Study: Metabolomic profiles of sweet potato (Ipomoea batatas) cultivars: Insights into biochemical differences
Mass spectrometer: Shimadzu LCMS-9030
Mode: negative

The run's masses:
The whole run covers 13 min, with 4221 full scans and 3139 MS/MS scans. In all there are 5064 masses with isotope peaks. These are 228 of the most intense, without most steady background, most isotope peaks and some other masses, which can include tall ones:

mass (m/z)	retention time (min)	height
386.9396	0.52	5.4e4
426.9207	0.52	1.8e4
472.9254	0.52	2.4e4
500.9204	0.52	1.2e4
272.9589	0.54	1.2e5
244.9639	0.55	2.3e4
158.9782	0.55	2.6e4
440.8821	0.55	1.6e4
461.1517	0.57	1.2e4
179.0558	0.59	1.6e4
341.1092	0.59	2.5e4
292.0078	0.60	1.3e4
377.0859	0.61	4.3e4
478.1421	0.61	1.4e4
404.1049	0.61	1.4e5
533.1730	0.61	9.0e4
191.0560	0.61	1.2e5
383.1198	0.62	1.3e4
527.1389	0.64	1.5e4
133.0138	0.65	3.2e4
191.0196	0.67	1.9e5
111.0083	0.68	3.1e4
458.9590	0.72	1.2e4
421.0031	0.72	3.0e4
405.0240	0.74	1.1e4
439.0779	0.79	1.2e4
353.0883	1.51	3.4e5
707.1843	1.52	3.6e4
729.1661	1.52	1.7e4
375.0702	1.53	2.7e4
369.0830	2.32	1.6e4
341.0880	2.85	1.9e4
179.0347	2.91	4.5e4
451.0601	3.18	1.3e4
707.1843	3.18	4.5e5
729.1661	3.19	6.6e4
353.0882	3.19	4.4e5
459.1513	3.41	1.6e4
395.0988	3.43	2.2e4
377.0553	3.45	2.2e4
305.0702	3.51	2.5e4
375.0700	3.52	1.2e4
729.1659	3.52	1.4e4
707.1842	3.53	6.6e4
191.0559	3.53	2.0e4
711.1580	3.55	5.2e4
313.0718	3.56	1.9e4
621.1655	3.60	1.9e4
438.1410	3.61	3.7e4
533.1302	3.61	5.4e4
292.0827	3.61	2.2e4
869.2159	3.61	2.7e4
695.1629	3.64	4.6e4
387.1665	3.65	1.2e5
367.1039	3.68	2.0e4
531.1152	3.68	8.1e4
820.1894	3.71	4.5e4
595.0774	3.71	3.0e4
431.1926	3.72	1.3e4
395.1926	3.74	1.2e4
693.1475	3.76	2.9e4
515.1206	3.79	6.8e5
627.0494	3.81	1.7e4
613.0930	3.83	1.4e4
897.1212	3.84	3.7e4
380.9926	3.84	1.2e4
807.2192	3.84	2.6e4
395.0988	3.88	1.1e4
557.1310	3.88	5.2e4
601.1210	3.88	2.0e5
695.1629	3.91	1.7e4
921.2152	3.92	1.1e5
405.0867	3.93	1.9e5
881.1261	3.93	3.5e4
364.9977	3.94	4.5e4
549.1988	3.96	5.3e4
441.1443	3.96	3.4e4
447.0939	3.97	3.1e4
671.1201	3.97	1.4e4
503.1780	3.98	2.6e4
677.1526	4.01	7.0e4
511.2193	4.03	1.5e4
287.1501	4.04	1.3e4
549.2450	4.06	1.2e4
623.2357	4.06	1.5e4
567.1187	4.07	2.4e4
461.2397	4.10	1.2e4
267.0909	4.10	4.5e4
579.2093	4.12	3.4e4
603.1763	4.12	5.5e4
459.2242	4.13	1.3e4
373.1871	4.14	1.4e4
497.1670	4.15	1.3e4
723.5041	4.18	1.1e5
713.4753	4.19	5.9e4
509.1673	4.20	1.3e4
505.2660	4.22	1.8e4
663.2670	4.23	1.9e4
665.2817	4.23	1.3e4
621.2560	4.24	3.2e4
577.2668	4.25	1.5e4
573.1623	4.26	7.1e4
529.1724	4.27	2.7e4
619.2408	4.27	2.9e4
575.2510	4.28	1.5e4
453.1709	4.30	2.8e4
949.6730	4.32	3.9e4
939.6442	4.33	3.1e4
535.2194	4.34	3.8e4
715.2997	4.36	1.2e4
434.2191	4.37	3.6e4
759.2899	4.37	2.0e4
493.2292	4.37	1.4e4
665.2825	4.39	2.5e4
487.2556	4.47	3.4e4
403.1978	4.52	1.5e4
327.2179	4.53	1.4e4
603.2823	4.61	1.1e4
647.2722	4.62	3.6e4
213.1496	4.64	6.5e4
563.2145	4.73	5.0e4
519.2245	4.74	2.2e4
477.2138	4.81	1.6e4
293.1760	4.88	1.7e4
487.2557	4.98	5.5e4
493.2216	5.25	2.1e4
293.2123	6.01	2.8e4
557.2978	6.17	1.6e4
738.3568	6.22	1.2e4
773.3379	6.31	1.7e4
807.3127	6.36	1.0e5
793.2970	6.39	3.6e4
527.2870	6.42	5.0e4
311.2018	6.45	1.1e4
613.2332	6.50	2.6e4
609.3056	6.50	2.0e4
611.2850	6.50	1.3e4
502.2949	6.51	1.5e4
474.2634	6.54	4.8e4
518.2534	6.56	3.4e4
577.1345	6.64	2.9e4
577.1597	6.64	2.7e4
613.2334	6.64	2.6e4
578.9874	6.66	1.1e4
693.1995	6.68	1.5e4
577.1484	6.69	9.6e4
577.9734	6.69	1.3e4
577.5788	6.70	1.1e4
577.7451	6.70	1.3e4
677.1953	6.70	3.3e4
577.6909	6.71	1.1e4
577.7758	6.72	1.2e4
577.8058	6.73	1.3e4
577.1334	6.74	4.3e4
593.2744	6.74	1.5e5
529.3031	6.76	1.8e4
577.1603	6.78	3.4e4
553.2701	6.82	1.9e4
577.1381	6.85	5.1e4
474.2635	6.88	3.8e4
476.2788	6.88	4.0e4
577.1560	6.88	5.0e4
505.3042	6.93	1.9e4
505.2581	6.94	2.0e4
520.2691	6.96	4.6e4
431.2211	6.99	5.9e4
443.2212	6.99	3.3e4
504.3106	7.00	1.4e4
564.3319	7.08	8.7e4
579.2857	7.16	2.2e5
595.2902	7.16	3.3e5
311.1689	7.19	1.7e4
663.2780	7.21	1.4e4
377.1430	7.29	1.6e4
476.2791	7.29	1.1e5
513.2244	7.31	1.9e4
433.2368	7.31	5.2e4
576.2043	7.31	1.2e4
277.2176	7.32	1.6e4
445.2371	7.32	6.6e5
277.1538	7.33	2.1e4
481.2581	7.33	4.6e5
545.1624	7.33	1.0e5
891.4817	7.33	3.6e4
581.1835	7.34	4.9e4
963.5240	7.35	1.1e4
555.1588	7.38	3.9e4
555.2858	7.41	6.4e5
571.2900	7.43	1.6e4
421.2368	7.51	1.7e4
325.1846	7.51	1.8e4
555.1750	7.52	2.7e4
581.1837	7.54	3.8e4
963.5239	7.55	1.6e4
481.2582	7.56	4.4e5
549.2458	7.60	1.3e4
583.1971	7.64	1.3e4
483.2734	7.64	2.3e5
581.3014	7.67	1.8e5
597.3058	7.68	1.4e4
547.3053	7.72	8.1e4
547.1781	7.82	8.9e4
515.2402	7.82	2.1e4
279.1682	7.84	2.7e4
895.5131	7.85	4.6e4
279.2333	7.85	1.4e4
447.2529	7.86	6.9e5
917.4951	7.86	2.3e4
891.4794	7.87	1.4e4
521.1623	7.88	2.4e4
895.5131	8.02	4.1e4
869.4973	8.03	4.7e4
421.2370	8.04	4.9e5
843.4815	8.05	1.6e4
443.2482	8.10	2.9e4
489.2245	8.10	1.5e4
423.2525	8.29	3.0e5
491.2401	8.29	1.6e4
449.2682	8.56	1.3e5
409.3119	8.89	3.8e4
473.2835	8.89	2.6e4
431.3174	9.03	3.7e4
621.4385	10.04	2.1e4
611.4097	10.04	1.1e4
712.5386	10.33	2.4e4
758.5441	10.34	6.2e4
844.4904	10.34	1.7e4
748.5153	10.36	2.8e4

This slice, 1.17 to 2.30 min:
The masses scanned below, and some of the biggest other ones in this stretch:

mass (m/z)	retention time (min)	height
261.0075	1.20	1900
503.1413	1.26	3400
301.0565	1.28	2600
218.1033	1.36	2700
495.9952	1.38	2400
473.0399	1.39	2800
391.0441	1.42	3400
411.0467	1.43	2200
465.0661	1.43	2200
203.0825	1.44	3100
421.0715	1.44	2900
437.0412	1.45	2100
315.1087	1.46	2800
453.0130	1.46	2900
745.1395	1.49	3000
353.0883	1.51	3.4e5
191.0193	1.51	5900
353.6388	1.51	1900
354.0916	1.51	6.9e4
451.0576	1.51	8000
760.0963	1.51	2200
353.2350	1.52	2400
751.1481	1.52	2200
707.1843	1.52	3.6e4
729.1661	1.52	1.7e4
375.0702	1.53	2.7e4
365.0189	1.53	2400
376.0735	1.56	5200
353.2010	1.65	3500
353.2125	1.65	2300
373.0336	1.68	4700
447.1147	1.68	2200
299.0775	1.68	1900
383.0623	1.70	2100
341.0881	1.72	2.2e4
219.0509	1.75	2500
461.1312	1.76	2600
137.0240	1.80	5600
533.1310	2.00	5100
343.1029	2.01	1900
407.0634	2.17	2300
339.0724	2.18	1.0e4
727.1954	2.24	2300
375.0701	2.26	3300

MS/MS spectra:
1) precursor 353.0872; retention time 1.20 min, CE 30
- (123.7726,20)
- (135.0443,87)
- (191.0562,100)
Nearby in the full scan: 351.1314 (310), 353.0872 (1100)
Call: Likely Chlorogenic Acid, O=C(C=Cc1ccc(O)c(O)c1)OC1CC(O)(C(=O)O)CC(O)C1O (C16H18O9, [M-H]-). Estimated probability 0.84. Class: Cinnamic acids and derivatives.
Peaks: 191.0562: C7H11O6- quinate | 135.0443: C8H7O2-
Candidates for C16H18O9 [M-H]-, with the chance of each: Chlorogenic Acid, O=C(C=Cc1ccc(O)c(O)c1)OC1CC(O)(C(=O)O)CC(O)C1O, p=0.84 | Cryptochlorogenic acid, O=C(C=Cc1ccc(O)c(O)c1)OC1C(O)CC(O)(C(=O)O)CC1O, p=0.04 | not listed, p=0.12

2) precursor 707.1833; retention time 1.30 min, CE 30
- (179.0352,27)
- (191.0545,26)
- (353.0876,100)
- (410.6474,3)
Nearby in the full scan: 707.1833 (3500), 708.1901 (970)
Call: Comes out with scan 1, and together they fit one molecule, C16H18O9, as [M-H]- there and [2M-H]- here. So this ion is probably C32H35O18-.
Peaks: 353.0876: C16H17O9- | 179.0352: C9H7O4-

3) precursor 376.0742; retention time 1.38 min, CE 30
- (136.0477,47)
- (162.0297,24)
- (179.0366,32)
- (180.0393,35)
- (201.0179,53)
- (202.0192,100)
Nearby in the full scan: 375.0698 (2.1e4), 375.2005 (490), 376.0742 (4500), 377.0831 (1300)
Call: Formula C18H14F3N3OS ([M-H]-), rings plus double bonds: 12. No structure assigned.
Peaks: 202.0192: C10H6N2OS-• | 180.0393: C5H5F3N3O- | 162.0297: C7H5F3O-•

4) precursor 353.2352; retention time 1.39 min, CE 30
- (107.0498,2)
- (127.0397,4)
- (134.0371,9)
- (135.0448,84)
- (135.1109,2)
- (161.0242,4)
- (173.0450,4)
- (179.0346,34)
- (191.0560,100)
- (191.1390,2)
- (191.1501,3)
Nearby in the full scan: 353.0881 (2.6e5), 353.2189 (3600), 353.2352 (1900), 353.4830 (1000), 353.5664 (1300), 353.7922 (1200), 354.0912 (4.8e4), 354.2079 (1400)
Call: Ion formula C20H33O5-; adduct and structure open. Estimated probability 0.94. The spectrum may be mixed.
Peaks: 179.0346: C9H7O4- | 135.0448: C8H7O2- | 127.0397: C6H7O3-
Candidates for C20H34O5 [M-H]-, with the chance of each: CC1CCC2(CO)C(C(=O)O)=CCCC2C1(C)CCC(CO)CCO, p=0.16 | not listed, p=0.84

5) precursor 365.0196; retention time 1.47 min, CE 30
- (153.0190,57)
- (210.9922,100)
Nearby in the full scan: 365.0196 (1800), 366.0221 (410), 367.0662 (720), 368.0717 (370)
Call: Ion formula C12H13O11S-; adduct and structure open. Estimated probability 0.92.
Peaks: 210.9922: C5H7O7S- | 153.0190: C7H5O4-

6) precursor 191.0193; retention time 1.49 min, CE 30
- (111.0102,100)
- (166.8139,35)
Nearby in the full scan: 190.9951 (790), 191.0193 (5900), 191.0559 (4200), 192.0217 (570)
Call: Ion formula C6H7O7-; adduct and structure open. This scan alone may not settle the call.

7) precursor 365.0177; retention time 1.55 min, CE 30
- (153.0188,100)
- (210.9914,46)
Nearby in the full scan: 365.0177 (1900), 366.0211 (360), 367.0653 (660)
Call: Ion formula C12H13O11S-; adduct and structure open. Estimated probability 0.92.
Peaks: 210.9914: C5H7O7S- | 153.0188: C7H5O4-

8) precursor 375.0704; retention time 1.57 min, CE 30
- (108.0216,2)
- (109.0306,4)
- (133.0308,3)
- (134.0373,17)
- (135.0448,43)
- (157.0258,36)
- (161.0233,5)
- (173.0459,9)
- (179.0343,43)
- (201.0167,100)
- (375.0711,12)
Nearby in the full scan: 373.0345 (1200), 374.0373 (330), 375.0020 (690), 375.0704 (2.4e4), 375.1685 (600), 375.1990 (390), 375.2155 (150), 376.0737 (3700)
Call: This mass peaks at the same time as that of scan 1, and the two masses fit one molecule, C16H18O9, as [M-H]- there and [M+Na-2H]- here. Likely Chlorogenic Acid, O=C(C=Cc1ccc(O)c(O)c1)OC1CC(O)(C(=O)O)CC(O)C1O or a close isomer (C16H18O9, [M+Na-2H]-). Estimated probability 0.78. Class: Cinnamic acids and derivatives. Another ion of the same compound would help confirm this.
Peaks: 375.0711: precursor | 201.0167: C9H6NaO4- | 179.0343: C9H7O4- | 173.0459: C7H9O5- | 161.0233: C9H5O3- | 157.0258: C8H6NaO2- | 135.0448: C8H7O2- | 134.0373: C8H6O2-•

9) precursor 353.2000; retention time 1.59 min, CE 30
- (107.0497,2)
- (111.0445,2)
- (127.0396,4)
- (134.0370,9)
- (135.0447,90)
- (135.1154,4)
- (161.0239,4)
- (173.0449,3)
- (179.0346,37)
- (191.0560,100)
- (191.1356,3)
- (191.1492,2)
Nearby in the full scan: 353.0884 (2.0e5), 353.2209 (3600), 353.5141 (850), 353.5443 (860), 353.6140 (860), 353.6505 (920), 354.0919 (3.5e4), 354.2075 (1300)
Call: Tentative formulas, best first: C16H33O6S-, score 0.20. The spectrum may be mixed.

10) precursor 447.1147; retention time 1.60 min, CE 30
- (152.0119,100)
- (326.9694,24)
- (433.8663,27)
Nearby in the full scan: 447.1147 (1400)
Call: Tentative composition C18H23O13-. Estimated probability 0.67.
Peaks: 152.0119: C7H4O4-•
Candidates for C18H24O13 [M-H]-, with the chance of each: O=C(O)c1cc(OC2OC(CO)C(O)C(O)C2OC2OCC(O)(CO)C2O)ccc1O, p=0.37 | not listed, p=0.63

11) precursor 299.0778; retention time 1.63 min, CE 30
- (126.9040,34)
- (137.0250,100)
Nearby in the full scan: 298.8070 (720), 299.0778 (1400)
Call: Likely formula C13H16O8 ([M-H]-, ion C13H15O8-). This scan alone may not settle the call. Estimated probability 0.84.
Peaks: 137.0250: C7H5O3-

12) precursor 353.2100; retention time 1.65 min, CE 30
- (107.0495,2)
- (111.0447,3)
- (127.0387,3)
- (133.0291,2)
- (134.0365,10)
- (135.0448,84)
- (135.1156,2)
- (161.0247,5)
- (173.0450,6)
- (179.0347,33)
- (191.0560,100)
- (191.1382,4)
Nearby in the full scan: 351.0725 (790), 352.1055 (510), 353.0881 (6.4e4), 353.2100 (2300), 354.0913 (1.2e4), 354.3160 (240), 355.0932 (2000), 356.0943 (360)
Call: Tentative formulas, best first: C16H34O6P-, score 0.84. Top candidate: [M-H]- of C16H35O6P. The spectrum may be mixed.

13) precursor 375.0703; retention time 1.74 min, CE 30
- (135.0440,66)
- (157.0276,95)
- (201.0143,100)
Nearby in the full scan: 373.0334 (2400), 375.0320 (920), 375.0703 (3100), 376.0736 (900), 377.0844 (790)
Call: This mass peaks at the same time as that of scan 1, and together they fit one molecule, C16H18O9, as [M-H]- there and [M+Na-2H]- here. The ion is then C16H16NaO9-.
Peaks: 157.0276: C8H6NaO2- | 135.0440: C8H7O2-

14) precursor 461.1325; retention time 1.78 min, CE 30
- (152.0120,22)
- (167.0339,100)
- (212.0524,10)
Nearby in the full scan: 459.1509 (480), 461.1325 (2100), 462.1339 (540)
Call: Likely formula C19H26O13 ([M-H]-, ion C19H25O13-). Estimated probability 0.73.
Peaks: 167.0339: C8H7O4- | 152.0120: C7H4O4-•

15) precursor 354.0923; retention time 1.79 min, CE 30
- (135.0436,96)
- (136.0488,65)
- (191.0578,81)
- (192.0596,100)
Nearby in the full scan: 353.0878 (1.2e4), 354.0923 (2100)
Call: Ion formula C16H17O9-; adduct and structure open. The selected precursor is its M+1 isotope peak.

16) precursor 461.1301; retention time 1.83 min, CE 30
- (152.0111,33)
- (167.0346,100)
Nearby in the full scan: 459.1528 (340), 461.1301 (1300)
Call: Likely formula C19H26O13 ([M-H]-, ion C19H25O13-). Estimated probability 0.73.
Peaks: 167.0346: C8H7O4- | 152.0111: C7H4O4-•

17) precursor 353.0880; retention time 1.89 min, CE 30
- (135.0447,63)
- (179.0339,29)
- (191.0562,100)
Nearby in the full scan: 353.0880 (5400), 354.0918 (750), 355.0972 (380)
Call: Likely Chlorogenic Acid, O=C(C=Cc1ccc(O)c(O)c1)OC1CC(O)(C(=O)O)CC(O)C1O (C16H18O9, [M-H]-). Estimated probability 0.86. Class: Cinnamic acids and derivatives.
Peaks: 191.0562: C7H11O6- quinate | 179.0339: C9H7O4- caffeate | 135.0447: C8H7O2-
Candidates for C16H18O9 [M-H]-, with the chance of each: Chlorogenic Acid, O=C(C=Cc1ccc(O)c(O)c1)OC1CC(O)(C(=O)O)CC(O)C1O, p=0.86 | Cryptochlorogenic acid, O=C(C=Cc1ccc(O)c(O)c1)OC1C(O)CC(O)(C(=O)O)CC1O, p=0.04 | not listed, p=0.10

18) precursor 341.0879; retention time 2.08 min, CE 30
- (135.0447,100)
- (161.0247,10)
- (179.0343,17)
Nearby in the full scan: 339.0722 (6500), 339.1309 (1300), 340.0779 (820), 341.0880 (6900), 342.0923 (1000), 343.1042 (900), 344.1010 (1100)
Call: Likely Caffeic acid hexoside, O=C(C=Cc1ccc(O)c(O)c1)OC1OC(CO)C(O)C(O)C1O or a close isomer (C15H18O9, [M-H]-). Estimated probability 0.81.
Peaks: 179.0343: C9H7O4- | 161.0247: C9H5O3- | 135.0447: C8H7O2-
Candidates for C15H18O9 [M-H]-, with the chance of each: Caffeic acid hexoside, O=C(C=Cc1ccc(O)c(O)c1)OC1OC(CO)C(O)C(O)C1O, p=0.13 | O=C(C=Cc1ccc(O)c(O)c1)OC1C(O)C(O)C(O)C(O)C1O, p=0.05 | O=CC(OC(=O)C=Cc1ccc(O)c(O)c1)C(O)C(O)C(O)CO, p=0.05 | Glucocaffeic acid, O=C(O)C=Cc1ccc(OC2OC(CO)C(O)C(O)C2O)c(O)c1, p=0.04 | Caffeic acid 3-glucoside, O=C(O)C=Cc1ccc(O)c(OC2OC(CO)C(O)C(O)C2O)c1, p=0.03 | not listed, p=0.70

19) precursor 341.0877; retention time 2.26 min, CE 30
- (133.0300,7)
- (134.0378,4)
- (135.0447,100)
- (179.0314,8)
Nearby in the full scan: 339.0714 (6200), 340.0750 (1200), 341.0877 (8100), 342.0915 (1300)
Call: Likely formula C15H18O9 ([M-H]-, ion C15H17O9-). Estimated probability 0.97. Class: Organooxygen compounds.
Peaks: 135.0447: C8H7O2- | 133.0300: C8H5O2-
Candidates for C15H18O9 [M-H]-, with the chance of each: Glucocaffeic acid, O=C(O)C=Cc1ccc(OC2OC(CO)C(O)C(O)C2O)c(O)c1, p=0.10 | Caffeic acid hexoside, O=C(C=Cc1ccc(O)c(O)c1)OC1OC(CO)C(O)C(O)C1O, p=0.10 | Caffeic acid 3-glucoside, O=C(O)C=Cc1ccc(O)c(OC2OC(CO)C(O)C(O)C2O)c1, p=0.06 | not listed, p=0.74

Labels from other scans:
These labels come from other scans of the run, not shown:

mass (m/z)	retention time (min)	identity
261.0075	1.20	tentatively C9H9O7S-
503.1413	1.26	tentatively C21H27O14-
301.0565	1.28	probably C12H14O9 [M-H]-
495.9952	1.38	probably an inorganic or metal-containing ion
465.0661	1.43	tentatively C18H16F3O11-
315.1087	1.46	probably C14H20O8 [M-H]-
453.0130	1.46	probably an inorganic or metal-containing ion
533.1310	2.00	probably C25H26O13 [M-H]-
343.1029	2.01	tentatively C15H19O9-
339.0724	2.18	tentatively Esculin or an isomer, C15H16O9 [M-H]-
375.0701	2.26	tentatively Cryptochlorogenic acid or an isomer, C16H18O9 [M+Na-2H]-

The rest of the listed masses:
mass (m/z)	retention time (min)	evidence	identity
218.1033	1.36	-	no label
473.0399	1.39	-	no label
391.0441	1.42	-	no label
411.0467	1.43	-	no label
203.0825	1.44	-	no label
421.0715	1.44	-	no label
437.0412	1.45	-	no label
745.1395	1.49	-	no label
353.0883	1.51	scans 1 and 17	likely Chlorogenic Acid, C16H18O9 [M-H]-
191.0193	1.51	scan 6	probably C6H7O7-
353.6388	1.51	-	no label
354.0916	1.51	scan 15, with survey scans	probably an isotope peak of 353.0883
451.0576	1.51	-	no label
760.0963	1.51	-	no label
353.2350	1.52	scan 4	C20H33O5- (the spectrum may be mixed)
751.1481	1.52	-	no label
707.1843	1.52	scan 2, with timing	probably [2M-H]- of the molecule that gives 353.0883 (likely Chlorogenic Acid)
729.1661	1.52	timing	probably [2M+Na-2H]- of the molecule that gives 353.0883 (likely Chlorogenic Acid)
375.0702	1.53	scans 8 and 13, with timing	probably [M+Na-2H]- of the molecule that gives 353.0883 (likely Chlorogenic Acid)
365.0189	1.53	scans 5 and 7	C12H13O11S-
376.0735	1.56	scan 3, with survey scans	probably an isotope peak of 375.0702, and not the ion that its scan alone suggests
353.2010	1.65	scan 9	no label
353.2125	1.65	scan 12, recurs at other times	no label (perhaps background, or a peak's tail)
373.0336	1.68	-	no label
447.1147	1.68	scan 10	tentatively C18H23O13-
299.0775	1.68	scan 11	probably C13H16O8 [M-H]-
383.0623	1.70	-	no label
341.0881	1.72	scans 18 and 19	likely Caffeic acid hexoside or an isomer, C15H18O9 [M-H]-
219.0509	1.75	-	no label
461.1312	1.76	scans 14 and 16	probably C19H26O13 [M-H]-
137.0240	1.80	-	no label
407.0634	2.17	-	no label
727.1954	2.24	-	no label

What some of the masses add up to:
- At 1.51 min, 4 masses probably come from one molecule, likely Chlorogenic Acid (C16H18O9): 353.0883 [M-H]-, 375.0702 [M+Na-2H]-, 707.1843 [2M-H]- and 729.1661 [2M+Na-2H]-.